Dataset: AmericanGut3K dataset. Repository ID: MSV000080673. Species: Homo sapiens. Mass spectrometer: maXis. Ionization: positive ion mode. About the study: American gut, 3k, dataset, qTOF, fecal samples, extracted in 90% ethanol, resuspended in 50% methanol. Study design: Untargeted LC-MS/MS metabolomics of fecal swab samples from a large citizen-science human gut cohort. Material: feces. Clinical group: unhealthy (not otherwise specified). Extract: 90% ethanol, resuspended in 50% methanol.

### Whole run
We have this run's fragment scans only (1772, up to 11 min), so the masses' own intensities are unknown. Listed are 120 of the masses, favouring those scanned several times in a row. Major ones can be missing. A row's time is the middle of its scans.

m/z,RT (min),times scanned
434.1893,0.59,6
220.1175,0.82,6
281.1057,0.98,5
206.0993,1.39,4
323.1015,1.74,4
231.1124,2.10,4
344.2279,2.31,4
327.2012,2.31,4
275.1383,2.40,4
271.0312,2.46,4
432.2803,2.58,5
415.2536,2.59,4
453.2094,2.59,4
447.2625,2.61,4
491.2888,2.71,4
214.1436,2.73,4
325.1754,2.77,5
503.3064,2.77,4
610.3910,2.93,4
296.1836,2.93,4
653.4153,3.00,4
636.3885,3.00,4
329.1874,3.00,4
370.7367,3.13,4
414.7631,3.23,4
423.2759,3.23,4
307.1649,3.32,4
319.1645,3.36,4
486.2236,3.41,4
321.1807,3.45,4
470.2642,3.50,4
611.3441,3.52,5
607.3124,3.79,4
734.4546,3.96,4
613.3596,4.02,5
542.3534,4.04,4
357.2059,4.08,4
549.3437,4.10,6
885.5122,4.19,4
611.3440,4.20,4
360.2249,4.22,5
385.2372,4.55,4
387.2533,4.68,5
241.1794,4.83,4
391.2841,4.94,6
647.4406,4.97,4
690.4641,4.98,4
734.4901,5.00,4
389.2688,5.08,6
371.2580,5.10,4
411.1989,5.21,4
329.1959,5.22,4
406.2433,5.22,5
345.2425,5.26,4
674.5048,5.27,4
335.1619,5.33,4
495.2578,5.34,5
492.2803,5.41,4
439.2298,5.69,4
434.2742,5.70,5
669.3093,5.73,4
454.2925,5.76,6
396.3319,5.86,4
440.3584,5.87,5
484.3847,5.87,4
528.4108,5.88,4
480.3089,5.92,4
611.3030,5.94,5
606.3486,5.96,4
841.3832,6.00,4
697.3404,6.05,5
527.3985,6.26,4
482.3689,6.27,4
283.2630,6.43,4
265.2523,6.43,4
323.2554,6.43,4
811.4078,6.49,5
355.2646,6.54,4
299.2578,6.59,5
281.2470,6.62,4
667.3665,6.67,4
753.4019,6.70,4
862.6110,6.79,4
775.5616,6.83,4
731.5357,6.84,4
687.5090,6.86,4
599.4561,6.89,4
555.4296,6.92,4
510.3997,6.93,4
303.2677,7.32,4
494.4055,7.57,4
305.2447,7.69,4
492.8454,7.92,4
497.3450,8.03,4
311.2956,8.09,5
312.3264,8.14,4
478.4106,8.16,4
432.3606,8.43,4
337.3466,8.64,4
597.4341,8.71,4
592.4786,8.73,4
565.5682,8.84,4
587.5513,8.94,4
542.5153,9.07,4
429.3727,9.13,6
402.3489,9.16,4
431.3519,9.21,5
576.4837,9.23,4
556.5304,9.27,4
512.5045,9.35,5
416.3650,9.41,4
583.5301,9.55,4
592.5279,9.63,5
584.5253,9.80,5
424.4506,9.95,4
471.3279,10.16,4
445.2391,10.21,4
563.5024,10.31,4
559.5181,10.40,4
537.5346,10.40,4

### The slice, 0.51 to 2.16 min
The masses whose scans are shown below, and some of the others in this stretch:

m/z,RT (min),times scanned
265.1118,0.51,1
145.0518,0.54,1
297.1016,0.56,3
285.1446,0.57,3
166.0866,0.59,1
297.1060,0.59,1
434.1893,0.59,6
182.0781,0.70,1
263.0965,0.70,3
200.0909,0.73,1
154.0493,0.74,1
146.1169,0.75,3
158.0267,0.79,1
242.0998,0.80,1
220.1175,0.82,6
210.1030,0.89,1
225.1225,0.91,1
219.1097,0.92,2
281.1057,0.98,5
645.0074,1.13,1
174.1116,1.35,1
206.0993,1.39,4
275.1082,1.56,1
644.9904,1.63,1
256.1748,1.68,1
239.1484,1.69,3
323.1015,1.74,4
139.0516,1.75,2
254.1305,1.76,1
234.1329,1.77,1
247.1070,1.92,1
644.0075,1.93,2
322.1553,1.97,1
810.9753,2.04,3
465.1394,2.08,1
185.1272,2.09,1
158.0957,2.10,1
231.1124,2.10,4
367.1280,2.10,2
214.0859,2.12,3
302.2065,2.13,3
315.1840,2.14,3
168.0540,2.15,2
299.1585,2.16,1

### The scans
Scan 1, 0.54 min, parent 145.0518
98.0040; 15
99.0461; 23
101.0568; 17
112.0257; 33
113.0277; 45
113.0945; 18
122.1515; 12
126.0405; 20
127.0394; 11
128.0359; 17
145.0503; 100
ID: Mass differences fit CH2O2 to 99.0461. Small ions: 127.0394 C6H7O3+. Formula: undetermined. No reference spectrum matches.

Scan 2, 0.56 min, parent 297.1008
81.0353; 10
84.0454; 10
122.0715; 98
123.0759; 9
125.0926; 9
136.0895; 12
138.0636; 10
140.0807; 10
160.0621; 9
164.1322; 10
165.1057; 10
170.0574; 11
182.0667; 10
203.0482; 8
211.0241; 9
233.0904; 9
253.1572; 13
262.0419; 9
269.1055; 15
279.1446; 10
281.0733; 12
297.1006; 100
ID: Composition C12H17N4O3S+; not identified further. This scan alone may not settle the call. (p = 0.94).
Peak assignments: m/z 122.0715 C6H8N3+; m/z 140.0807 C6H10N3O+; m/z 170.0574 C9H6N4+•; m/z 203.0482 C7H11N2O3S+ (C5H6N2 lost); m/z 233.0904 C12H13N2O3+ (H4N2S lost); m/z 269.1055 C11H17N4O2S+ (CO lost); m/z 297.1006 C12H17N4O3S+ (precursor)

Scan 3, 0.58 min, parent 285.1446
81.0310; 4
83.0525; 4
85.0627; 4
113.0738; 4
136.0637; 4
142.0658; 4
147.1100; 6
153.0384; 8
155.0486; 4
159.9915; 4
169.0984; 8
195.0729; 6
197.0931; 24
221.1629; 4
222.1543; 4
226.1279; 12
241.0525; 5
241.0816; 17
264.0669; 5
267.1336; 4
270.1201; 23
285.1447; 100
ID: C13H21N2O5+; most likely C13H20N2O5 as [M+H]+. No structure assigned.

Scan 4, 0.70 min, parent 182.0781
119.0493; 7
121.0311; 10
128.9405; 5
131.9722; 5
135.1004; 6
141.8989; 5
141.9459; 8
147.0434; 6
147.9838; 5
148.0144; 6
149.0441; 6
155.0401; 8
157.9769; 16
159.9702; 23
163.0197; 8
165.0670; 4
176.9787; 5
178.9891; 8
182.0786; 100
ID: Tentative composition C7H13NNaO3+. This scan alone may not settle the call.

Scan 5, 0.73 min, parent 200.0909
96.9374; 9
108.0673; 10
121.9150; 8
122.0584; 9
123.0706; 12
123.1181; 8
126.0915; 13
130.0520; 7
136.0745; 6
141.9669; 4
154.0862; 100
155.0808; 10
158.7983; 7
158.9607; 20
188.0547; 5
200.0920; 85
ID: Tentative composition C9H14NO4+. (p = 0.81).
Peak assignments: m/z 126.0915 C7H12NO+ (C2H2O3 lost); m/z 136.0745 C8H10NO+ (CH2O2 + H2O lost); m/z 154.0862 C8H12NO2+ (CH2O2 lost); m/z 200.0920 C9H14NO4+ (precursor)
Candidates for C9H13NO4 [M+H]+, with the chance of each: Anticapsin, NC(CC1CCC(=O)C2OC12)C(=O)O 0.14; none of these 0.86

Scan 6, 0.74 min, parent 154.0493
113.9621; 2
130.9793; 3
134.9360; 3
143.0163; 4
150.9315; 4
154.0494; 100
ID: Tentative composition C7H8NO3+.

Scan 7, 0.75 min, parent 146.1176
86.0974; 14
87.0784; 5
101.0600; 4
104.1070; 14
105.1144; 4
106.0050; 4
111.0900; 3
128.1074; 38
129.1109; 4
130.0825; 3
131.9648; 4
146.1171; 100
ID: Composition C7H16NO2+; not identified further. This scan alone may not settle the call. (p = 0.98).
Peak assignments: m/z 101.0600 C5H9O2+ (C2H7N lost); m/z 104.1070 C5H14NO+ (C2H2O lost); m/z 128.1074 C7H14NO+ (H2O lost); m/z 146.1171 C7H16NO2+ (precursor)

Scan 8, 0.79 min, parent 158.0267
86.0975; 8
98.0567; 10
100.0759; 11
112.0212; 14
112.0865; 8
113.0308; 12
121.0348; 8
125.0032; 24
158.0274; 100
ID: Tentative composition C6H8NO2S+. This scan alone may not settle the call.

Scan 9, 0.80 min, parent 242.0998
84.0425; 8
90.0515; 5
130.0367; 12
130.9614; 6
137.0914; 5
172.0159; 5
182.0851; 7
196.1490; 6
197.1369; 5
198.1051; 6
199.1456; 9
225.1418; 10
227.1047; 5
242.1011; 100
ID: Tentative composition C9H17NNaO5+. This scan alone may not settle the call.

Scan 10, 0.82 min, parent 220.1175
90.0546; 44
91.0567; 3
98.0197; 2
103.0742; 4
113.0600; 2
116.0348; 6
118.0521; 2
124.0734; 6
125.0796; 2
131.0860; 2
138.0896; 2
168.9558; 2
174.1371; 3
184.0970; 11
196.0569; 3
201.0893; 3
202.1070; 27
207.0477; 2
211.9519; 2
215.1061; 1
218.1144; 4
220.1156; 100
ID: Mass differences fit H2O to 202.1070, 2 H2O to 184.0970. Ranked ion formulas (unconfirmed): C9H18NO5+, score 0.93. If right, neutral C9H17NO5, [M+H]+. Assuming C9H18NO5+: peaks explained: 202.1070 C9H16NO4+, 184.0970 C9H14NO3+, 116.0348 C4H6NO3+, 113.0600 C6H9O2+, 103.0742 C5H11O2+, 90.0546 C3H8NO2+. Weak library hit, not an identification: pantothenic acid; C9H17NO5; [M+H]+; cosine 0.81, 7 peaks.

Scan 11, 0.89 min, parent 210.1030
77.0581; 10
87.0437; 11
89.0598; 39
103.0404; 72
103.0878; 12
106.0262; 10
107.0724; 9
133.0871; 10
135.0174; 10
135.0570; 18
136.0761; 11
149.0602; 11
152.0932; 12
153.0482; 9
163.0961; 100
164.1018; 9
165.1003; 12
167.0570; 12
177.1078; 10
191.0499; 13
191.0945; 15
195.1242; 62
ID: Formula: undetermined. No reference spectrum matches.

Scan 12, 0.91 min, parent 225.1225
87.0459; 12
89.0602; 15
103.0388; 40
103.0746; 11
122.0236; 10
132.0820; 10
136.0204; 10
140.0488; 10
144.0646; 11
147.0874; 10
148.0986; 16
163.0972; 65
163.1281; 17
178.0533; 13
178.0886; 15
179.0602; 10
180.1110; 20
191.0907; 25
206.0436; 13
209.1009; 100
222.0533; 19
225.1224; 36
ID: Small ions: 144.0646 C6H10NO3+, 103.0388 C4H7O3+, 89.0602 C4H9O2+. Formula: undetermined. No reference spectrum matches.

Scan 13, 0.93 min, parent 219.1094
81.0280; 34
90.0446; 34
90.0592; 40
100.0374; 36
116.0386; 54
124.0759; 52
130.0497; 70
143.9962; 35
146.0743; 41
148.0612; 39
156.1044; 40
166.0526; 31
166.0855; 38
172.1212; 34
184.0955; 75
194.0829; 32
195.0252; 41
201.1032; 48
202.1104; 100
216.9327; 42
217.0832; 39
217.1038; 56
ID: Small ions: 130.0497 C5H8NO3+, 124.0759 C7H10NO+. Formula: undetermined. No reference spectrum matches.

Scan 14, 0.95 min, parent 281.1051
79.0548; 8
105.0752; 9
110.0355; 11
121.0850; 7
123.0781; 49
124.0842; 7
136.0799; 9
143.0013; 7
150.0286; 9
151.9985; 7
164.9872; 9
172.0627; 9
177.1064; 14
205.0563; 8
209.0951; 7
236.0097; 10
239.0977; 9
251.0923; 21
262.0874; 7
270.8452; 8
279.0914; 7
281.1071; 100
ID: Tentatively Cc1ncc(Cn2c(C)c(CCO)sc2=O)c(N)n1 (C12H16N4O2S, [M+H]+). This scan alone may not settle the call. (p = 0.60).
Peak assignments: m/z 79.0548 C6H7+; m/z 110.0355 C4H4N3O+; m/z 123.0781 C6H9N3+•; m/z 150.0286 C6H4N3O2+; m/z 172.0627 C10H8N2O+•; m/z 205.0563 C11H11NOS+•; m/z 262.0874 C12H14N4OS+•; m/z 281.1071 C12H17N4O2S+ (precursor)
Candidates for C12H16N4O2S [M+H]+, with the chance of each: Cc1ncc(Cn2c(C)c(CCO)sc2=O)c(N)n1 0.60; none of these 0.40

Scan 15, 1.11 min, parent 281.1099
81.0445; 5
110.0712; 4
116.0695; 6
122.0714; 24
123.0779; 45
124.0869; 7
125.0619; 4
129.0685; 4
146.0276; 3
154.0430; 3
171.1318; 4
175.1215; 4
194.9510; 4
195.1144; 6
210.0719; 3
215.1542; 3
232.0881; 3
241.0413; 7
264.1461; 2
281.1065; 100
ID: Small ions: 116.0695 C5H10NO2+, 81.0445 C4H5N2+. Formula: undetermined. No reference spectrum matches.

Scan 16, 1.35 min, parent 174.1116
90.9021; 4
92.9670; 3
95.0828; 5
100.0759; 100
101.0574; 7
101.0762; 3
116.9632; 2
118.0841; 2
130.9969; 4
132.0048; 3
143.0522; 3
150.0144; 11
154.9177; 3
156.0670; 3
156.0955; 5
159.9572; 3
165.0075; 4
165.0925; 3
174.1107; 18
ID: C8H16NO3+; most likely C8H15NO3 as [M+H]+. No structure assigned. This scan alone may not settle the call. (p = 0.78).
Peak assignments: m/z 100.0759 C5H10NO+ (C3H6O2 lost); m/z 174.1107 C8H16NO3+ (precursor)

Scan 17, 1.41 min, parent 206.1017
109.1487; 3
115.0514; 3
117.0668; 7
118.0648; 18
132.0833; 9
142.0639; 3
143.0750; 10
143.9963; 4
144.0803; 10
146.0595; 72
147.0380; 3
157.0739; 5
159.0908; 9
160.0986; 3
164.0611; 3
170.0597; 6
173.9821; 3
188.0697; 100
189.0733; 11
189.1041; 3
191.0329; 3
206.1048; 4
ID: Formula: undetermined. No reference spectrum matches.

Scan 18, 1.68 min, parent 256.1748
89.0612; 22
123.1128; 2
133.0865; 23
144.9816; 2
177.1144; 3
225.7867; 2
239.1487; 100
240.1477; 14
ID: Likely pentaethylene glycol, OCCOCCOCCOCCOCCO (C10H22O6, [M+NH4]+). This scan alone may not settle the call. (p = 0.82).
Peak assignments: m/z 133.0865 C6H13O3+; m/z 239.1487 C10H23O6+ (NH3 lost)
Candidates for C10H22O6 [M+NH4]+, with the chance of each: pentaethylene glycol, OCCOCCOCCOCCOCCO 0.82; none of these 0.18

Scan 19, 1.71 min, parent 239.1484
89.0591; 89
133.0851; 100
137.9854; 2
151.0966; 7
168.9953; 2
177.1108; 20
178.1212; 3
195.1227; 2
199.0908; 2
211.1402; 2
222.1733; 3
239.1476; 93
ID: Elutes with scan 18, and the two masses fit one molecule, C10H22O6, as [M+NH4]+ there and [M+H]+ here. Likely pentaethylene glycol, OCCOCCOCCOCCOCCO (C10H22O6, [M+H]+). (p = 0.74). Likely class: Organooxygen compounds.
Peak assignments: m/z 89.0591 C4H9O2+; m/z 133.0851 C6H13O3+; m/z 151.0966 C6H15O4+ (C4H8O2 lost); m/z 177.1108 C8H17O4+ (C2H6O2 lost); m/z 239.1476 C10H23O6+ (precursor)
Candidates for C10H22O6 [M+H]+, with the chance of each: pentaethylene glycol, OCCOCCOCCOCCOCCO 0.74; none of these 0.26

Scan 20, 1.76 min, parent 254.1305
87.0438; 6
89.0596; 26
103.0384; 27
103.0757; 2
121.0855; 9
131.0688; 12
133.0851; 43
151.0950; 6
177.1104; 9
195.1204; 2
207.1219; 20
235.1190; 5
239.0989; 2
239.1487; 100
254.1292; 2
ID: Formula: undetermined. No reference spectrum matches.

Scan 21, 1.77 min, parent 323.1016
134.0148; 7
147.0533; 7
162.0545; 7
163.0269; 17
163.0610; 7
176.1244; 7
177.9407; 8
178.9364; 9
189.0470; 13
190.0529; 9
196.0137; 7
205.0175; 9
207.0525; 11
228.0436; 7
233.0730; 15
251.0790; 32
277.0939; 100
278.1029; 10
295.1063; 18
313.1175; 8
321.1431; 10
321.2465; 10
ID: Tentative composition C18H15N2O4+. This scan alone may not settle the call.

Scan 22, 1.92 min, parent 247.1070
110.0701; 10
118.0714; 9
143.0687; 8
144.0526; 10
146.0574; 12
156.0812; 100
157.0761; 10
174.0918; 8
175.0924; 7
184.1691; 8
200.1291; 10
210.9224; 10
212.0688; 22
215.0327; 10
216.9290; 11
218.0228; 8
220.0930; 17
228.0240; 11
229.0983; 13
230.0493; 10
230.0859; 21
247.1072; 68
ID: C13H15N2O3+; most likely C13H14N2O3 as [M+H]+. No structure assigned. (p = 0.74).
Peak assignments: m/z 156.0812 C11H10N+ (C2H5NO3 lost); m/z 157.0761 C10H9N2+ (C3H6O3 lost); m/z 174.0918 C11H12NO+ (C2H3NO2 lost); m/z 212.0688 C13H10NO2+ (H2O + NH3 lost); m/z 247.1072 C13H15N2O3+ (precursor)

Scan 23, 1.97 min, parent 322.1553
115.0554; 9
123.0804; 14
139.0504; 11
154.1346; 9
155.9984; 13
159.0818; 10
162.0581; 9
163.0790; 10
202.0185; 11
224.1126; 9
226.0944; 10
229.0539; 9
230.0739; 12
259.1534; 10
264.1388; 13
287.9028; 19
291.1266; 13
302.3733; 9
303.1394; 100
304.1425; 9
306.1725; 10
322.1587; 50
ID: Tentative composition C19H20N3O2+. This scan alone may not settle the call.

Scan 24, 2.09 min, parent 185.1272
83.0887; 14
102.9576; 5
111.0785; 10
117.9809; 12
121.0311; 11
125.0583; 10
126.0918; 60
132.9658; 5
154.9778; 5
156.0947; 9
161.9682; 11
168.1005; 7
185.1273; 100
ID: Tentative composition C9H17N2O2+. This scan alone may not settle the call.

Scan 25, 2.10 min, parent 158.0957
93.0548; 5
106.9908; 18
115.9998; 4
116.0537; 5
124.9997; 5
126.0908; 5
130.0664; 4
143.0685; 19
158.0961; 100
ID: Composition C11H12N+; not identified further. This scan alone may not settle the call.

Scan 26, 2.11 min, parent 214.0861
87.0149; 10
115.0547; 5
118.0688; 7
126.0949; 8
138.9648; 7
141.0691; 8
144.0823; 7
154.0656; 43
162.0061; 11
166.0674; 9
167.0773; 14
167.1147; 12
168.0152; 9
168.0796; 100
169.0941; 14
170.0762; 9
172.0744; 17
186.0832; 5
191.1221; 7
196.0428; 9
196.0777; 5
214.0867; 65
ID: C13H12NO2+; most likely C13H11NO2 as [M+H]+. No structure assigned. (p = 0.90).
Peak assignments: m/z 115.0547 C9H7+ (C4H5NO2 lost); m/z 141.0691 C11H9+ (C2H3NO2 lost); m/z 154.0656 C11H8N+ (C2H4O2 lost); m/z 168.0796 C12H10N+ (CH2O2 lost); m/z 172.0744 C11H10NO+ (C2H2O lost); m/z 214.0867 C13H12NO2+ (precursor)

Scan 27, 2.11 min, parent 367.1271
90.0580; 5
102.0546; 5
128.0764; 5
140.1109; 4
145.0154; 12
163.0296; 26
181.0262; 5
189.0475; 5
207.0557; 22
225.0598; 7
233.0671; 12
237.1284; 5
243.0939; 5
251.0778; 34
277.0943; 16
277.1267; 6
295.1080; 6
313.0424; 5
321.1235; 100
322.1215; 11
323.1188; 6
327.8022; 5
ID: C20H19N2O5+; most likely C20H18N2O5 as [M+H]+. No structure assigned. This scan alone may not settle the call. (p = 0.73).
Peak assignments: m/z 102.0546 C4H8NO2+; m/z 207.0557 C13H7N2O+; m/z 233.0671 C12H11NO4+•; m/z 237.1284 C17H17O+; m/z 251.0778 C12H13NO5+•; m/z 277.0943 C14H15NO5+•; m/z 295.1080 C17H15N2O3+ (C3H4O2 lost); m/z 321.1235 C19H17N2O3+ (CH2O2 lost)

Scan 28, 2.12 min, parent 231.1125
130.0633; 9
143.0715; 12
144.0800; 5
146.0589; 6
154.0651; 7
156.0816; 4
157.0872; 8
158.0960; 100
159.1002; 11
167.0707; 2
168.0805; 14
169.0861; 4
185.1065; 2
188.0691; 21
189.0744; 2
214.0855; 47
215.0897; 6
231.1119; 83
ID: [M+H]+ of Tetrahydroharman-3-carboxylic acid (C13H14N2O2); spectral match. CC1NC(C(=O)O)Cc2c1[nH]c1ccccc21.
Peak assignments: m/z 144.0800 C10H10N+ (C3H5NO2 lost); m/z 146.0589 C9H8NO+ (C4H7NO lost); m/z 154.0651 C11H8N+ (C2H7NO2 lost); m/z 158.0960 C11H12N+ (C2H3NO2 lost); m/z 168.0805 C12H10N+ (CH5NO2 lost); m/z 188.0691 C11H10NO2+ (C2H5N lost); m/z 214.0855 C13H12NO2+ (NH3 lost); m/z 231.1119 C13H15N2O2+ (precursor)

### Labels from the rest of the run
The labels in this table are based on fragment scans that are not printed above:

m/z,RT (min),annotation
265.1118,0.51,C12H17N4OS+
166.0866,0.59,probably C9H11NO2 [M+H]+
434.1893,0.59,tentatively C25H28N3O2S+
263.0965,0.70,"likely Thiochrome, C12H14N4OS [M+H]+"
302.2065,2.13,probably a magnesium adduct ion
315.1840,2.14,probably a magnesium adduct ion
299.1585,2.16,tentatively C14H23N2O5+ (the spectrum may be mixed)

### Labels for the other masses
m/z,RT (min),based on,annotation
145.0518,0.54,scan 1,unknown
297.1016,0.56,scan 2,probably C12H17N4O3S+
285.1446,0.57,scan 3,probably C13H20N2O5 [M+H]+
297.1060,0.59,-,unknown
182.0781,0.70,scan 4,tentatively C7H13NNaO3+
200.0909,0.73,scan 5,tentatively C9H14NO4+
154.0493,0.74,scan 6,tentatively C7H8NO3+
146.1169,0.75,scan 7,probably C7H16NO2+
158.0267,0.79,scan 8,tentatively C6H8NO2S+
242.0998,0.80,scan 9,tentatively C9H17NNaO5+
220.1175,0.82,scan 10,unknown
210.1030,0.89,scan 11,unknown
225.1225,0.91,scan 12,unknown
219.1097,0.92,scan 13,unknown
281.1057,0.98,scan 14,"tentatively Cc1ncc(Cn2c(C)c(CCO)sc2=O)c(N)n1, C12H16N4O2S [M+H]+"
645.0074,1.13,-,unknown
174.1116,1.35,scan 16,probably C8H15NO3 [M+H]+
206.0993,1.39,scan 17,unknown
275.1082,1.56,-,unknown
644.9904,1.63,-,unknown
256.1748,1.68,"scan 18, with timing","probably [M+NH4]+ of the molecule that gives 239.1484 (likely pentaethylene glycol), usually a lab contaminant"
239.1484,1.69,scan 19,"likely pentaethylene glycol, C10H22O6 [M+H]+, usually a lab contaminant"
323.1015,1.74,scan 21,tentatively C18H15N2O4+
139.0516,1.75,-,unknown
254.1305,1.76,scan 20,unknown
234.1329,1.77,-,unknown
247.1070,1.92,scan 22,probably C13H14N2O3 [M+H]+
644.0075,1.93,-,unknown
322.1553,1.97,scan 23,tentatively C19H20N3O2+
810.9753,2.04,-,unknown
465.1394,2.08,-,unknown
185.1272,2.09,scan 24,tentatively C9H17N2O2+
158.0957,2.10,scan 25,probably C11H12N+
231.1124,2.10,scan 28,"putatively Tetrahydroharman-3-carboxylic acid, C13H14N2O2 [M+H]+"
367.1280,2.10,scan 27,probably C20H18N2O5 [M+H]+
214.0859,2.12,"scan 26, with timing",probably [M+H-NH3]+ of the molecule that gives 231.1124 (putatively Tetrahydroharman-3-carboxylic acid)
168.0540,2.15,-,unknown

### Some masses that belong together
- At 1.69 min, 2 masses probably come from one molecule, likely pentaethylene glycol (C10H22O6), usually a lab contaminant: 239.1484 [M+H]+ and 256.1748 [M+NH4]+.
- At 2.10 min, 2 masses probably come from one molecule, putatively Tetrahydroharman-3-carboxylic acid (C13H14N2O2): 231.1124 [M+H]+ and 214.0859 [M+H-NH3]+.